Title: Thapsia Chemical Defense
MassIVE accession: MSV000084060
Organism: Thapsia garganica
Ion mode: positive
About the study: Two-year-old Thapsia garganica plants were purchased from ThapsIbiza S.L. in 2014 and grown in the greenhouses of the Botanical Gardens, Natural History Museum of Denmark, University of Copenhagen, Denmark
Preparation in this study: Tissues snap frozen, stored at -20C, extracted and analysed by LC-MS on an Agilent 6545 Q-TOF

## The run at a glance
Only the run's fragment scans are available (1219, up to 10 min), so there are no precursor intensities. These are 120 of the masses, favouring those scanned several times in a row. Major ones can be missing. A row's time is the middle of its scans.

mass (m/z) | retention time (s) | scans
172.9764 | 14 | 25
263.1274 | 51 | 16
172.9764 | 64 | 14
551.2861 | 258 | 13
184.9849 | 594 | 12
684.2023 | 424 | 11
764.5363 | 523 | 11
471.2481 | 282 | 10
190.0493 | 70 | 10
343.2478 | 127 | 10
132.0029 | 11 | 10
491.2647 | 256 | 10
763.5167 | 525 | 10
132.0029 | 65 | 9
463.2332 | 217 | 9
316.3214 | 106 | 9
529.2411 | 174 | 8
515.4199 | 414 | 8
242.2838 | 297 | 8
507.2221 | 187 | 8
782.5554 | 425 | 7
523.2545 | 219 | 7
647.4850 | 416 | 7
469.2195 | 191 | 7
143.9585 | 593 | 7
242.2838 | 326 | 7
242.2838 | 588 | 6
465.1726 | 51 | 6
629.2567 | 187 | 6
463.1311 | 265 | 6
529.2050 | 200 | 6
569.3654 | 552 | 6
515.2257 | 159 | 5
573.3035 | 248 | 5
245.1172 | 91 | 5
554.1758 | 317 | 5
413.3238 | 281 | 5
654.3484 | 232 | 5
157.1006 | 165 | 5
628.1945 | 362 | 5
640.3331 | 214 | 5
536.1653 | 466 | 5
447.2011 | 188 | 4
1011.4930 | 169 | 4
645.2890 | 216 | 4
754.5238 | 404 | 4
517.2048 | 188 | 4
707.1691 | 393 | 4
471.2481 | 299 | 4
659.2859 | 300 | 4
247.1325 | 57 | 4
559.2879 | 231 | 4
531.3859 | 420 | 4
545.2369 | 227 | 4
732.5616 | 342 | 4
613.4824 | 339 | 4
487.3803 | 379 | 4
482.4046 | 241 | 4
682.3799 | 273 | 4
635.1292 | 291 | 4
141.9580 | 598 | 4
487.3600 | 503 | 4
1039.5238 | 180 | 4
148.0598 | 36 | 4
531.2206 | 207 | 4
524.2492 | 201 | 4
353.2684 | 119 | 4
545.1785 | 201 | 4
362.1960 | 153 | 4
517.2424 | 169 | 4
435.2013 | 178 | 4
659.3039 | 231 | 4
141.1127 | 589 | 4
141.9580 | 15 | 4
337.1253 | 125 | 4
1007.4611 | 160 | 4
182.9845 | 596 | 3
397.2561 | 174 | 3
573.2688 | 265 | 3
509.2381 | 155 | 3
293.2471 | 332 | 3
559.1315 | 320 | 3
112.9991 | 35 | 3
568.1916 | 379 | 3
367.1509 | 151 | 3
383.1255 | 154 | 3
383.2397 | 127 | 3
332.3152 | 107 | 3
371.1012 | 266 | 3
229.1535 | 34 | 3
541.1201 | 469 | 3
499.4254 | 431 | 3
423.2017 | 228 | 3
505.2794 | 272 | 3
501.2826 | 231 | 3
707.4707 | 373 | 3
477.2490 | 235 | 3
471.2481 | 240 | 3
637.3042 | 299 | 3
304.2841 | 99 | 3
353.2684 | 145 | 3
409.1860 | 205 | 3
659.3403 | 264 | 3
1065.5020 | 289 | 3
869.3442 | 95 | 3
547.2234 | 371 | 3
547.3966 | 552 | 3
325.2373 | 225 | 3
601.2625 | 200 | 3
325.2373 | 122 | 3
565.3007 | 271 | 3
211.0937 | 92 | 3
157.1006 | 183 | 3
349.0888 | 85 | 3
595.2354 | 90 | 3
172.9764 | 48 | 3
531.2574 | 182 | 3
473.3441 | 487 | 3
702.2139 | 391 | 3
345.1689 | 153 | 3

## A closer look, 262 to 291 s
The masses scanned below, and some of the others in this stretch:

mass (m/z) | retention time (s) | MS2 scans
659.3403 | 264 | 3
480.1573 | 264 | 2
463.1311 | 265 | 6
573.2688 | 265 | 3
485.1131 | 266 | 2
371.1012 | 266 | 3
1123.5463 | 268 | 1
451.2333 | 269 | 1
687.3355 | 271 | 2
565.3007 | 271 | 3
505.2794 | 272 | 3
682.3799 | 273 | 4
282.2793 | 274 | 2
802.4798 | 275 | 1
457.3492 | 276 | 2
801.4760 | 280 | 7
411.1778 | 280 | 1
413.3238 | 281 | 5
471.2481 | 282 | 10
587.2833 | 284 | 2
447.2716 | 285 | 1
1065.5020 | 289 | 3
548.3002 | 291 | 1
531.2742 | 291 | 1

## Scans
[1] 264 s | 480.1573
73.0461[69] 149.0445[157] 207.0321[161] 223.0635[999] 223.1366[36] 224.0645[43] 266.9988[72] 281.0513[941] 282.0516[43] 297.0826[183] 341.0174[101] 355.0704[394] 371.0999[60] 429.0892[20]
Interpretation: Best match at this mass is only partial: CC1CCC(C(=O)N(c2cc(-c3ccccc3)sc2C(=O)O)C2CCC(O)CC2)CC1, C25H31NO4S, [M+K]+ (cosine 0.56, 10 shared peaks).

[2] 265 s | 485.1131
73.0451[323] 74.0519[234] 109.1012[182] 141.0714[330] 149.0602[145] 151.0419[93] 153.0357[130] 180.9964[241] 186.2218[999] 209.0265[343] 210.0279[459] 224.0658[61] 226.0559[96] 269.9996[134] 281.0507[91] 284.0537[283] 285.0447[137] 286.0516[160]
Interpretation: Ion formula probably C23H21F3N2NaO3S+. Another ion of the same compound would help confirm this. (p = 0.56).
Peak formulas, by exact mass: 73.0451 C4H6F+; 109.1012 C8H13+; 151.0419 C5H11O3S+; 209.0265 C10H9O3S+

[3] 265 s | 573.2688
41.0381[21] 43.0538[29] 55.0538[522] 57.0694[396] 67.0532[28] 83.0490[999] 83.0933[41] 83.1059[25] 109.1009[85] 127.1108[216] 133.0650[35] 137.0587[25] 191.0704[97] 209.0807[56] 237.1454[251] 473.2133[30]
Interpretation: Likely Neohelmanthicin B, CC=C(C)C(=O)OC(c1cc(OC)c2c(c1)OCO2)C(C)OC(=O)C(C)(O)C(C)OC(=O)CCCCCCC (C29H42O10, [M+Na]+). (p = 0.77).
Peak formulas, by exact mass: 55.0538 C4H7+; 57.0694 C4H9+; 83.0490 C5H7O+ from *C(=O)C(C)=CC; 109.1009 C8H13+; 127.1108 C8H15O+ from *C(=O)CCCCCCC; 191.0704 C11H11O3+; 209.0807 C11H13O4+; 237.1454 C12H22NaO3+
Possible structures for C29H42O10 [M+Na]+ (probability): Neohelmanthicin B, CC=C(C)C(=O)OC(c1cc(OC)c2c(c1)OCO2)C(C)OC(=O)C(C)(O)C(C)OC(=O)CCCCCCC, p=0.77; not listed, p=0.23

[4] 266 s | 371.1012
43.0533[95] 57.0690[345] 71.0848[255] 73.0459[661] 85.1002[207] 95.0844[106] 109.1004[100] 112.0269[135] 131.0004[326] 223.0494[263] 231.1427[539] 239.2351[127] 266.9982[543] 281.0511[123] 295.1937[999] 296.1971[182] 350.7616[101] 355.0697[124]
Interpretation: Low-mass fragments fit 109.1004 C8H13+, 85.1002 C6H13+, 71.0848 C5H11+, 57.0690 C4H9+, 43.0533 C3H7+.

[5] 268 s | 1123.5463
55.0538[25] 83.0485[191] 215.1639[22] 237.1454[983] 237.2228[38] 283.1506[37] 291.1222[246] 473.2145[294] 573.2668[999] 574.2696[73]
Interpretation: Appears at about the same time as scan 3, and the two masses fit one molecule, C29H42O10, as [M+Na]+ there and [2M+Na]+ here. The ion is then C58H84NaO20+.
Peak formulas, by exact mass: 83.0485 C5H7O+; 237.1454 C12H22NaO3+; 291.1222 C16H19O5+

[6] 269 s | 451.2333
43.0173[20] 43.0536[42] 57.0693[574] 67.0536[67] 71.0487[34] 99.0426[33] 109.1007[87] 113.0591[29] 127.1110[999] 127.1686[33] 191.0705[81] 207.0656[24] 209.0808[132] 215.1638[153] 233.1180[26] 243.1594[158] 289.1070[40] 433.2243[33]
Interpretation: Ranked ion formulas (unconfirmed): C24H35O8+ 0.74; C25H31N4O4+ 0.22. The first would be C24H34O8 as [M+H]+. If C24H35O8+: assigned ions: 289.1070 C16H17O5+, 243.1594 C13H23O4+, 215.1638 C12H23O3+, 209.0808 C11H13O4+, 191.0705 C11H11O3+, 127.1110 C8H15O+, 109.1007 C8H13+, 67.0536 C5H7+, 57.0693 C4H9+, 43.0536 C3H7+.

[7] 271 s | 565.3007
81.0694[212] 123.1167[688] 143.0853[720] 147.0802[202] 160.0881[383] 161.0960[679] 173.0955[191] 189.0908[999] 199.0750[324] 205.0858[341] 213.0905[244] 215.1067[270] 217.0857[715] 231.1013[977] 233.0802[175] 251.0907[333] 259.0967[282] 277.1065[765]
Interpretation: Ion C30H45O10+, likely [M+H]+ of C30H44O10; structure open. (p = 0.97).
Peak formulas, by exact mass: 81.0694 C6H9+; 123.1167 C9H15+; 143.0853 C11H11+; 147.0802 C10H11O+; 160.0881 C11H12O+•; 161.0960 C11H13O+; 173.0955 C12H13O+; 189.0908 C12H13O2+; 199.0750 C13H11O2+; 205.0858 C12H13O3+; 213.0905 C14H13O2+; 215.1067 C14H15O2+; 217.0857 C13H13O3+; 231.1013 C14H15O3+; 233.0802 C13H13O4+; 251.0907 C13H15O5+; 259.0967 C15H15O4+; 277.1065 C15H17O5+
Possible structures for C30H44O10 [M+H]+ (probability): CC=C(C)C(=O)OC1C(C)=C2C(C1OC(=O)CCCCCCC)C(C)(OC(C)=O)CC(O)C1(O)C(C)C(=O)OC21, p=0.20; not listed, p=0.80

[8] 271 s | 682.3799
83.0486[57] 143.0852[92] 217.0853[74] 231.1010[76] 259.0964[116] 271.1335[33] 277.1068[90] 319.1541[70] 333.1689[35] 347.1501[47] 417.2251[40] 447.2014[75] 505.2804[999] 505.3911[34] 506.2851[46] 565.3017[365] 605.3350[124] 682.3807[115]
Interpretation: The ion is C35H56NO12+. (p = 0.97). Likely class: Carboxylic acids and derivatives.
Peak formulas, by exact mass: 83.0486 C5H7O+; 143.0852 C11H11+; 217.0853 C13H13O3+; 231.1010 C14H15O3+; 259.0964 C15H15O4+; 277.1068 C15H17O5+; 319.1541 C18H23O5+; 417.2251 C24H33O6+; 447.2014 C24H31O8+; 505.2804 C28H41O8+; 605.3350 C29H51NO12+•; 682.3807 precursor

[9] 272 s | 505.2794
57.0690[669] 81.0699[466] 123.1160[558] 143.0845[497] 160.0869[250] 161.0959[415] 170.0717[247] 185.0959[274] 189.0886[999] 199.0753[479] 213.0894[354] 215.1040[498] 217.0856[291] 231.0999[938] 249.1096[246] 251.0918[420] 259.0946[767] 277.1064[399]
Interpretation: Ion C28H41O8+, likely [M+H]+ of C28H40O8; structure open. (p = 0.82).
Peak formulas, by exact mass: 57.0690 C4H9+; 81.0699 C6H9+; 123.1160 C9H15+; 143.0845 C11H11+; 160.0869 C11H12O+•; 161.0959 C11H13O+; 170.0717 C12H10O+•; 185.0959 C13H13O+; 199.0753 C13H11O2+; 213.0894 C14H13O2+; 217.0856 C13H13O3+; 231.0999 C14H15O3+; 249.1096 C14H17O4+; 251.0918 C13H15O5+; 259.0946 C15H15O4+; 277.1064 C15H17O5+

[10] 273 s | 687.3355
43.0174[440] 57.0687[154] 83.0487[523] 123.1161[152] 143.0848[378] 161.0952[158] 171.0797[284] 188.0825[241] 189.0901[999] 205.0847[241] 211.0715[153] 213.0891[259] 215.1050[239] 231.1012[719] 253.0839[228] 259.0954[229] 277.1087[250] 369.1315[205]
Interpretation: Ion formula probably C35H52NaO12+. This scan alone may not settle the call. (p = 0.78).
Peak formulas, by exact mass: 43.0174 C2H3O+; 57.0687 C4H9+; 83.0487 C5H7O+; 123.1161 C9H15+; 143.0848 C11H11+; 161.0952 C11H13O+; 171.0797 C12H11O+; 188.0825 C12H12O2+•; 189.0901 C12H13O2+; 205.0847 C12H13O3+; 211.0715 C12H12NaO2+; 231.1012 C14H15O3+; 259.0954 C15H15O4+

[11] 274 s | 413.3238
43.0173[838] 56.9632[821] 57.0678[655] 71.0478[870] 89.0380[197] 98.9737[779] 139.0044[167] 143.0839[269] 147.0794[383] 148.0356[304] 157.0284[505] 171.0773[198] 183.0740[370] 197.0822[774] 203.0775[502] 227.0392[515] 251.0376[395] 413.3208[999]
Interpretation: Ion formula probably C22H46NaO5+. This scan alone may not settle the call.

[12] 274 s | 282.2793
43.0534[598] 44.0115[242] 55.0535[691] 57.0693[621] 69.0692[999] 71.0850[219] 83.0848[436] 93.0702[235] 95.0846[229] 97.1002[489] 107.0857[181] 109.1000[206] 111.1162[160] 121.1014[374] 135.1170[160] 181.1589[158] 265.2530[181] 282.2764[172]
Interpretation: Tentative: FA 18:1 amide (C18H35NO, [M+H]+).
Peak formulas, by exact mass: 43.0534 C3H7+; 55.0535 C4H7+; 57.0693 C4H9+; 69.0692 C5H9+; 71.0850 C5H11+; 83.0848 C6H11+; 93.0702 C7H9+; 95.0846 C7H11+; 97.1002 C7H13+; 107.0857 C8H11+; 109.1000 C8H13+; 111.1162 C8H15+; 121.1014 C9H13+; 135.1170 C10H15+; 265.2530 C18H33O+ loss of NH3; 282.2764 precursor

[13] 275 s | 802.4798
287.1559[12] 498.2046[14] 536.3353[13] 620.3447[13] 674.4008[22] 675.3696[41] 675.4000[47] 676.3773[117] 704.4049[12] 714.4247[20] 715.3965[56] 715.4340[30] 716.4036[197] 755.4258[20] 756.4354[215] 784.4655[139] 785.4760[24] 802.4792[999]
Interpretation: Neutral losses: H2O to 784.4655, C2H6O to 756.4354.

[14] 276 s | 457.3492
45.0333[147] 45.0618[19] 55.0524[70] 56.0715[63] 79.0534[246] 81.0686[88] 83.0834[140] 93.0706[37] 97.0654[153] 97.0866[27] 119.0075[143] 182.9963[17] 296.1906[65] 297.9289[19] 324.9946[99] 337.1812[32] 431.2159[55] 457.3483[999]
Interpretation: Ion formula probably C24H50NaO6+. Another ion of the same compound would help confirm this.

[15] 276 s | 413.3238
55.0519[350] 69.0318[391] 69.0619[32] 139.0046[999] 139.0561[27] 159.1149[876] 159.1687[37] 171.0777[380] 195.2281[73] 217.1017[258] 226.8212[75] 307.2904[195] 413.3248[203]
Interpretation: Ion formula probably C22H46NaO5+. This scan alone may not settle the call.

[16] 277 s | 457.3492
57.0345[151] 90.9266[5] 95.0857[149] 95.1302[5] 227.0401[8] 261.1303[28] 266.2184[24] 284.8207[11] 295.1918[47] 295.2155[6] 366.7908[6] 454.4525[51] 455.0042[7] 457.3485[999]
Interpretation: Ion formula probably C24H50NaO6+. Another ion of the same compound would help confirm this.

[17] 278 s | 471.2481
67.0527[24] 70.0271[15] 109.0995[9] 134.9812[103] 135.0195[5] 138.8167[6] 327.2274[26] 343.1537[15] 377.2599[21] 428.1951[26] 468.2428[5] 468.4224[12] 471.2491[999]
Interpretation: Ion C22H41NaO7P+, likely [M+Na]+ of C22H41O7P; structure open. This scan alone may not settle the call. (p = 0.90).
Peak formulas, by exact mass: 134.9812 CH5NaO4P+; 471.2491 precursor
Possible structures for C22H41O7P [M+Na]+ (probability): CCCCCC=CCC=CCCCCCCCC(=O)OCC(O)COP(=O)(O)OC, p=0.37; CCCCCC=CCC=CCCCCCCCC(=O)OC(CO)COP(=O)(O)OC (in silico), p=0.04; not listed, p=0.59

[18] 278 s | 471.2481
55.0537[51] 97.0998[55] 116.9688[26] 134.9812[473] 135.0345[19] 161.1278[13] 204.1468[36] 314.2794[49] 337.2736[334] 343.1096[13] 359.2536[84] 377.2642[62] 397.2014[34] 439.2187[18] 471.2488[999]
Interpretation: [M+Na]+ of C22H41O7P; a weak lead is CCCCCC=CCC=CCCCCCCCC(=O)OCC(O)COP(=O)(O)OC or something close to it. (p = 0.52). Likely class: Glycerophospholipids.
Peak formulas, by exact mass: 55.0537 C4H7+; 97.0998 C7H13+; 134.9812 CH5NaO4P+; 337.2736 C21H37O3+; 359.2536 C21H36NaO3+; 377.2642 C21H38NaO4+ loss of CH3O3P; 471.2488 precursor
Possible structures for C22H41O7P [M+Na]+ (probability): CCCCCC=CCC=CCCCCCCCC(=O)OCC(O)COP(=O)(O)OC, p=0.45; CCCCCC=CCC=CCCCCCCCC(=O)OC(CO)COP(=O)(O)OC (in silico), p=0.06; not listed, p=0.49

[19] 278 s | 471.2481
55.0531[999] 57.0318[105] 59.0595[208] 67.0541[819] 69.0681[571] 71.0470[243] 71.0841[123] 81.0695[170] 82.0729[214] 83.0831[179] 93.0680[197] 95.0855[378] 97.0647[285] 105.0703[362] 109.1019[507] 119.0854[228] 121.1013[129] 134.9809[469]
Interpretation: Ion C22H41NaO7P+, likely [M+Na]+ of C22H41O7P; structure open. (p = 0.74).
Peak formulas, by exact mass: 55.0531 C4H7+; 67.0541 C5H7+; 71.0841 C5H11+; 81.0695 C6H9+; 95.0855 C7H11+; 97.0647 C6H9O+; 105.0703 C8H9+; 109.1019 C8H13+; 119.0854 C9H11+; 121.1013 C9H13+; 134.9809 CH5NaO4P+

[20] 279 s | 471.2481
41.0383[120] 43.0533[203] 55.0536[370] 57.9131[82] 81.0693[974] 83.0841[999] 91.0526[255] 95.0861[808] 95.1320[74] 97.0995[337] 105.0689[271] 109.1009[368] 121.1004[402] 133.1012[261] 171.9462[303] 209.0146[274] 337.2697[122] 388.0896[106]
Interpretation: Ion C22H41NaO7P+, likely [M+Na]+ of C22H41O7P; structure open. (p = 0.89). Likely class: Glycerophospholipids. This scan alone may not settle the call.
Peak formulas, by exact mass: 41.0383 C3H5+; 43.0533 C3H7+; 55.0536 C4H7+; 81.0693 C6H9+; 83.0841 C6H11+; 95.0861 C7H11+; 105.0689 C8H9+; 109.1009 C8H13+; 121.1004 C9H13+; 133.1012 C10H13+; 337.2697 C19H38NaO3+
Possible structures for C22H41O7P [M+Na]+ (probability): CCCCCC=CCC=CCCCCCCCC(=O)OCC(O)COP(=O)(O)OC, p=0.37; CCCCCC=CCC=CCCCCCCCC(=O)OC(CO)COP(=O)(O)OC (in silico), p=0.04; not listed, p=0.59

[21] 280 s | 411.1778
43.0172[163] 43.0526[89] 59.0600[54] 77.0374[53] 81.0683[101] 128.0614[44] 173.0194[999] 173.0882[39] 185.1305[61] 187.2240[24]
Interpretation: Ion formula probably C22H28NaO6+. (p = 0.69).
Peak formulas, by exact mass: 43.0172 C2H3O+; 77.0374 C6H5+; 173.0194 C8H6NaO3+

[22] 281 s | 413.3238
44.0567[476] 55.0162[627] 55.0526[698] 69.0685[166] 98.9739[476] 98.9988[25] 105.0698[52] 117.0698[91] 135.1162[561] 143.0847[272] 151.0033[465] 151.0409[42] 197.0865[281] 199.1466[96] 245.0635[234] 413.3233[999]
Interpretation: Ion formula probably C22H46NaO5+. This scan alone may not settle the call.

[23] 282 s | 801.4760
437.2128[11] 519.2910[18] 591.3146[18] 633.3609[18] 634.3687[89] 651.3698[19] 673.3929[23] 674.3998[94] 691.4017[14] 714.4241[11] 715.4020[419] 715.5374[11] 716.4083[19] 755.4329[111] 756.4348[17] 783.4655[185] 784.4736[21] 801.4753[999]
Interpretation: Neutral losses: H2O to 783.4655, C2H6O to 755.4329.

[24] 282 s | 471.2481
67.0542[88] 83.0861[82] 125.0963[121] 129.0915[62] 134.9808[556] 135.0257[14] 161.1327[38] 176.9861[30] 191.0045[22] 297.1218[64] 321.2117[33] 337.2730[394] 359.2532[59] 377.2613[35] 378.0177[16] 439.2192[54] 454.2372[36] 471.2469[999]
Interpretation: [M+Na]+ of C22H41O7P; a weak lead is CCCCCC=CCC=CCCCCCCCC(=O)OCC(O)COP(=O)(O)OC or something close to it. (p = 0.52). Likely class: Glycerophospholipids.
Peak formulas, by exact mass: 67.0542 C5H7+; 83.0861 C6H11+; 125.0963 C8H13O+; 129.0915 C7H13O2+; 134.9808 CH5NaO4P+; 161.1327 C12H17+; 297.1218 C13H23NaO4P+; 337.2730 C21H37O3+; 359.2532 C21H36NaO3+; 439.2192 C21H37NaO6P+ loss of CH4O; 471.2469 precursor
Possible structures for C22H41O7P [M+Na]+ (probability): CCCCCC=CCC=CCCCCCCCC(=O)OCC(O)COP(=O)(O)OC, p=0.44; CCCCCC=CCC=CCCCCCCCC(=O)OC(CO)COP(=O)(O)OC (in silico), p=0.06; not listed, p=0.50

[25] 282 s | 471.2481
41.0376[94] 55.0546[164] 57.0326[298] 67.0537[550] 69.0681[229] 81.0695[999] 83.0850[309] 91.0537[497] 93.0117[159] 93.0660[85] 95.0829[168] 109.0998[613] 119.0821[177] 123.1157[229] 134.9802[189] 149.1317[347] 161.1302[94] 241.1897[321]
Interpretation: Ion C22H41NaO7P+, likely [M+Na]+ of C22H41O7P; structure open. (p = 0.74).
Peak formulas, by exact mass: 41.0376 C3H5+; 55.0546 C4H7+; 57.0326 C3H5O+; 67.0537 C5H7+; 81.0695 C6H9+; 83.0850 C6H11+; 91.0537 C7H7+; 109.0998 C8H13+; 123.1157 C9H15+; 134.9802 CH5NaO4P+; 149.1317 C11H17+

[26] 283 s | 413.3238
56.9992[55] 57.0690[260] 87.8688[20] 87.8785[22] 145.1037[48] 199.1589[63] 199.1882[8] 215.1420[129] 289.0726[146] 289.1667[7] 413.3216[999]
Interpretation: Ion formula probably C22H46NaO5+. This scan alone may not settle the call.

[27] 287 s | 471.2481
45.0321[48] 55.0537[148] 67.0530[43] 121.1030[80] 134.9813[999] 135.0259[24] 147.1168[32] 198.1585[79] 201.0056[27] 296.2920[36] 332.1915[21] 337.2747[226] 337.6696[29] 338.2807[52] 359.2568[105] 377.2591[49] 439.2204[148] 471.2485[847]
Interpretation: [M+Na]+ of C22H41O7P; a weak lead is CCCCCC=CCC=CCCCCCCCC(=O)OCC(O)COP(=O)(O)OC or something close to it. (p = 0.52). Likely class: Glycerophospholipids.
Peak formulas, by exact mass: 45.0321 C2H5O+; 55.0537 C4H7+; 67.0530 C5H7+; 134.9813 CH5NaO4P+; 337.2747 C21H37O3+; 359.2568 C21H36NaO3+; 439.2204 C21H37NaO6P+ loss of CH4O; 471.2485 precursor
Possible structures for C22H41O7P [M+Na]+ (probability): CCCCCC=CCC=CCCCCCCCC(=O)OCC(O)COP(=O)(O)OC, p=0.44; CCCCCC=CCC=CCCCCCCCC(=O)OC(CO)COP(=O)(O)OC (in silico), p=0.06; not listed, p=0.50

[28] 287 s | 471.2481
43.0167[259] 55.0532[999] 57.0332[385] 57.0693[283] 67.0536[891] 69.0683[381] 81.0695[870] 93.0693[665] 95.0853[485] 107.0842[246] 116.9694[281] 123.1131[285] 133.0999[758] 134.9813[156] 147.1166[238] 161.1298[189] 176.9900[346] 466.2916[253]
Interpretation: Ion C22H41NaO7P+, likely [M+Na]+ of C22H41O7P; structure open. This scan alone may not settle the call. (p = 0.82).
Peak formulas, by exact mass: 43.0167 C2H3O+; 55.0532 C4H7+; 57.0332 C3H5O+; 57.0693 C4H9+; 67.0536 C5H7+; 81.0695 C6H9+; 93.0693 C7H9+; 95.0853 C7H11+; 107.0842 C8H11+; 133.0999 C10H13+; 134.9813 CH5NaO4P+; 147.1166 C11H15+
Possible structures for C22H41O7P [M+Na]+ (probability): CCCCCC=CCC=CCCCCCCCC(=O)OCC(O)COP(=O)(O)OC, p=0.37; CCCCCC=CCC=CCCCCCCCC(=O)OC(CO)COP(=O)(O)OC (in silico), p=0.04; not listed, p=0.59

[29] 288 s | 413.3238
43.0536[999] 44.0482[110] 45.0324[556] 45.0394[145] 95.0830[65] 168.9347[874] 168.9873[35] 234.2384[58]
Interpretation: Low-mass fragments fit 45.0324 C2H5O+, 44.0482 C2H6N+, 43.0536 C3H7+.

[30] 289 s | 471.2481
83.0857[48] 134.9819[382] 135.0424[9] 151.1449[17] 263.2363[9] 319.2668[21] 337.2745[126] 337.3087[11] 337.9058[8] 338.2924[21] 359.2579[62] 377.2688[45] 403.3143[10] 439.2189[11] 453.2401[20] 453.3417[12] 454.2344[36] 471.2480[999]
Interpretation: Ion C22H41NaO7P+, likely [M+Na]+ of C22H41O7P; structure open. (p = 0.88). Likely class: Glycerophospholipids. This scan alone may not settle the call.
Peak formulas, by exact mass: 83.0857 C6H11+; 134.9819 CH5NaO4P+; 337.2745 C21H37O3+; 471.2480 precursor
Possible structures for C22H41O7P [M+Na]+ (probability): CCCCCC=CCC=CCCCCCCCC(=O)OCC(O)COP(=O)(O)OC, p=0.37; CCCCCC=CCC=CCCCCCCCC(=O)OC(CO)COP(=O)(O)OC (in silico), p=0.04; not listed, p=0.59

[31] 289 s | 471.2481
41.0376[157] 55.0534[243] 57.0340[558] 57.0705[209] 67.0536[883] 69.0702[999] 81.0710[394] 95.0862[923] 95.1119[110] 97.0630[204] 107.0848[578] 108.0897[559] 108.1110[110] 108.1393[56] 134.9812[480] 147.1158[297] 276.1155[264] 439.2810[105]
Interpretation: Ion C22H41NaO7P+, likely [M+Na]+ of C22H41O7P; structure open. This scan alone may not settle the call. (p = 0.78).
Peak formulas, by exact mass: 41.0376 C3H5+; 55.0534 C4H7+; 57.0340 C3H5O+; 57.0705 C4H9+; 67.0536 C5H7+; 69.0702 C5H9+; 95.0862 C7H11+; 97.0630 C4H10NaO+; 107.0848 C8H11+; 134.9812 CH5NaO4P+; 147.1158 C11H15+
Possible structures for C22H41O7P [M+Na]+ (probability): CCCCCC=CCC=CCCCCCCCC(=O)OCC(O)COP(=O)(O)OC, p=0.33; CCCCCC=CCC=CCCCCCCCC(=O)OC(CO)COP(=O)(O)OC (in silico), p=0.04; not listed, p=0.63

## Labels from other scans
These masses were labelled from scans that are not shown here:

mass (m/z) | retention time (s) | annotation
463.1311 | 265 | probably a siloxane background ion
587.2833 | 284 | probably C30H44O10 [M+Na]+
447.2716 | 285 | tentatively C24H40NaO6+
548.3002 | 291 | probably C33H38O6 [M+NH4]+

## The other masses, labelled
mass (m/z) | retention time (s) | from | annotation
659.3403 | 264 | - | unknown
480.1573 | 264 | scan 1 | unknown
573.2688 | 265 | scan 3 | likely Neohelmanthicin B, C29H42O10 [M+Na]+
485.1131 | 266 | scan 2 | tentatively C23H21F3N2NaO3S+
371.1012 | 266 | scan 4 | unknown
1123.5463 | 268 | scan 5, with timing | probably [2M+Na]+ of the molecule that gives 573.2688 (likely Neohelmanthicin B)
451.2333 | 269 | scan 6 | unknown
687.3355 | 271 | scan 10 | tentatively C35H52NaO12+
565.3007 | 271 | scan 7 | probably C30H44O10 [M+H]+
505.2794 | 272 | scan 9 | probably C28H40O8 [M+H]+
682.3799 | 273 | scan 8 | C35H56NO12+
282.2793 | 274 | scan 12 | tentatively FA 18:1 amide or an isomer, C18H35NO [M+H]+, usually a lab contaminant
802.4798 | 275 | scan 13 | unknown
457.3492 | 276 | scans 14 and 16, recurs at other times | tentatively C24H50NaO6+ (perhaps background, or a peak's tail)
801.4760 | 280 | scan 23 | unknown
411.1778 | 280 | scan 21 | tentatively C22H28NaO6+
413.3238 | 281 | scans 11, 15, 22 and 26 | tentatively C22H46NaO5+
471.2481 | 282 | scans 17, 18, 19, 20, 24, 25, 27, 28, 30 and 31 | tentatively CCCCCC=CCC=CCCCCCCCC(=O)OCC(O)COP(=O)(O)OC or an isomer, C22H41O7P [M+Na]+
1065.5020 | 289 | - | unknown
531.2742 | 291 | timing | probably [M+H]+ of the molecule that gives 548.3002 (C33H38O6)

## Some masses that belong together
- At 265 s, 2 masses probably come from one molecule, likely Neohelmanthicin B (C29H42O10): 573.2688 [M+Na]+ and 1123.5463 [2M+Na]+.
- At 291 s, 2 masses probably come from one molecule, C33H38O6: 548.3002 [M+NH4]+ and 531.2742 [M+H]+.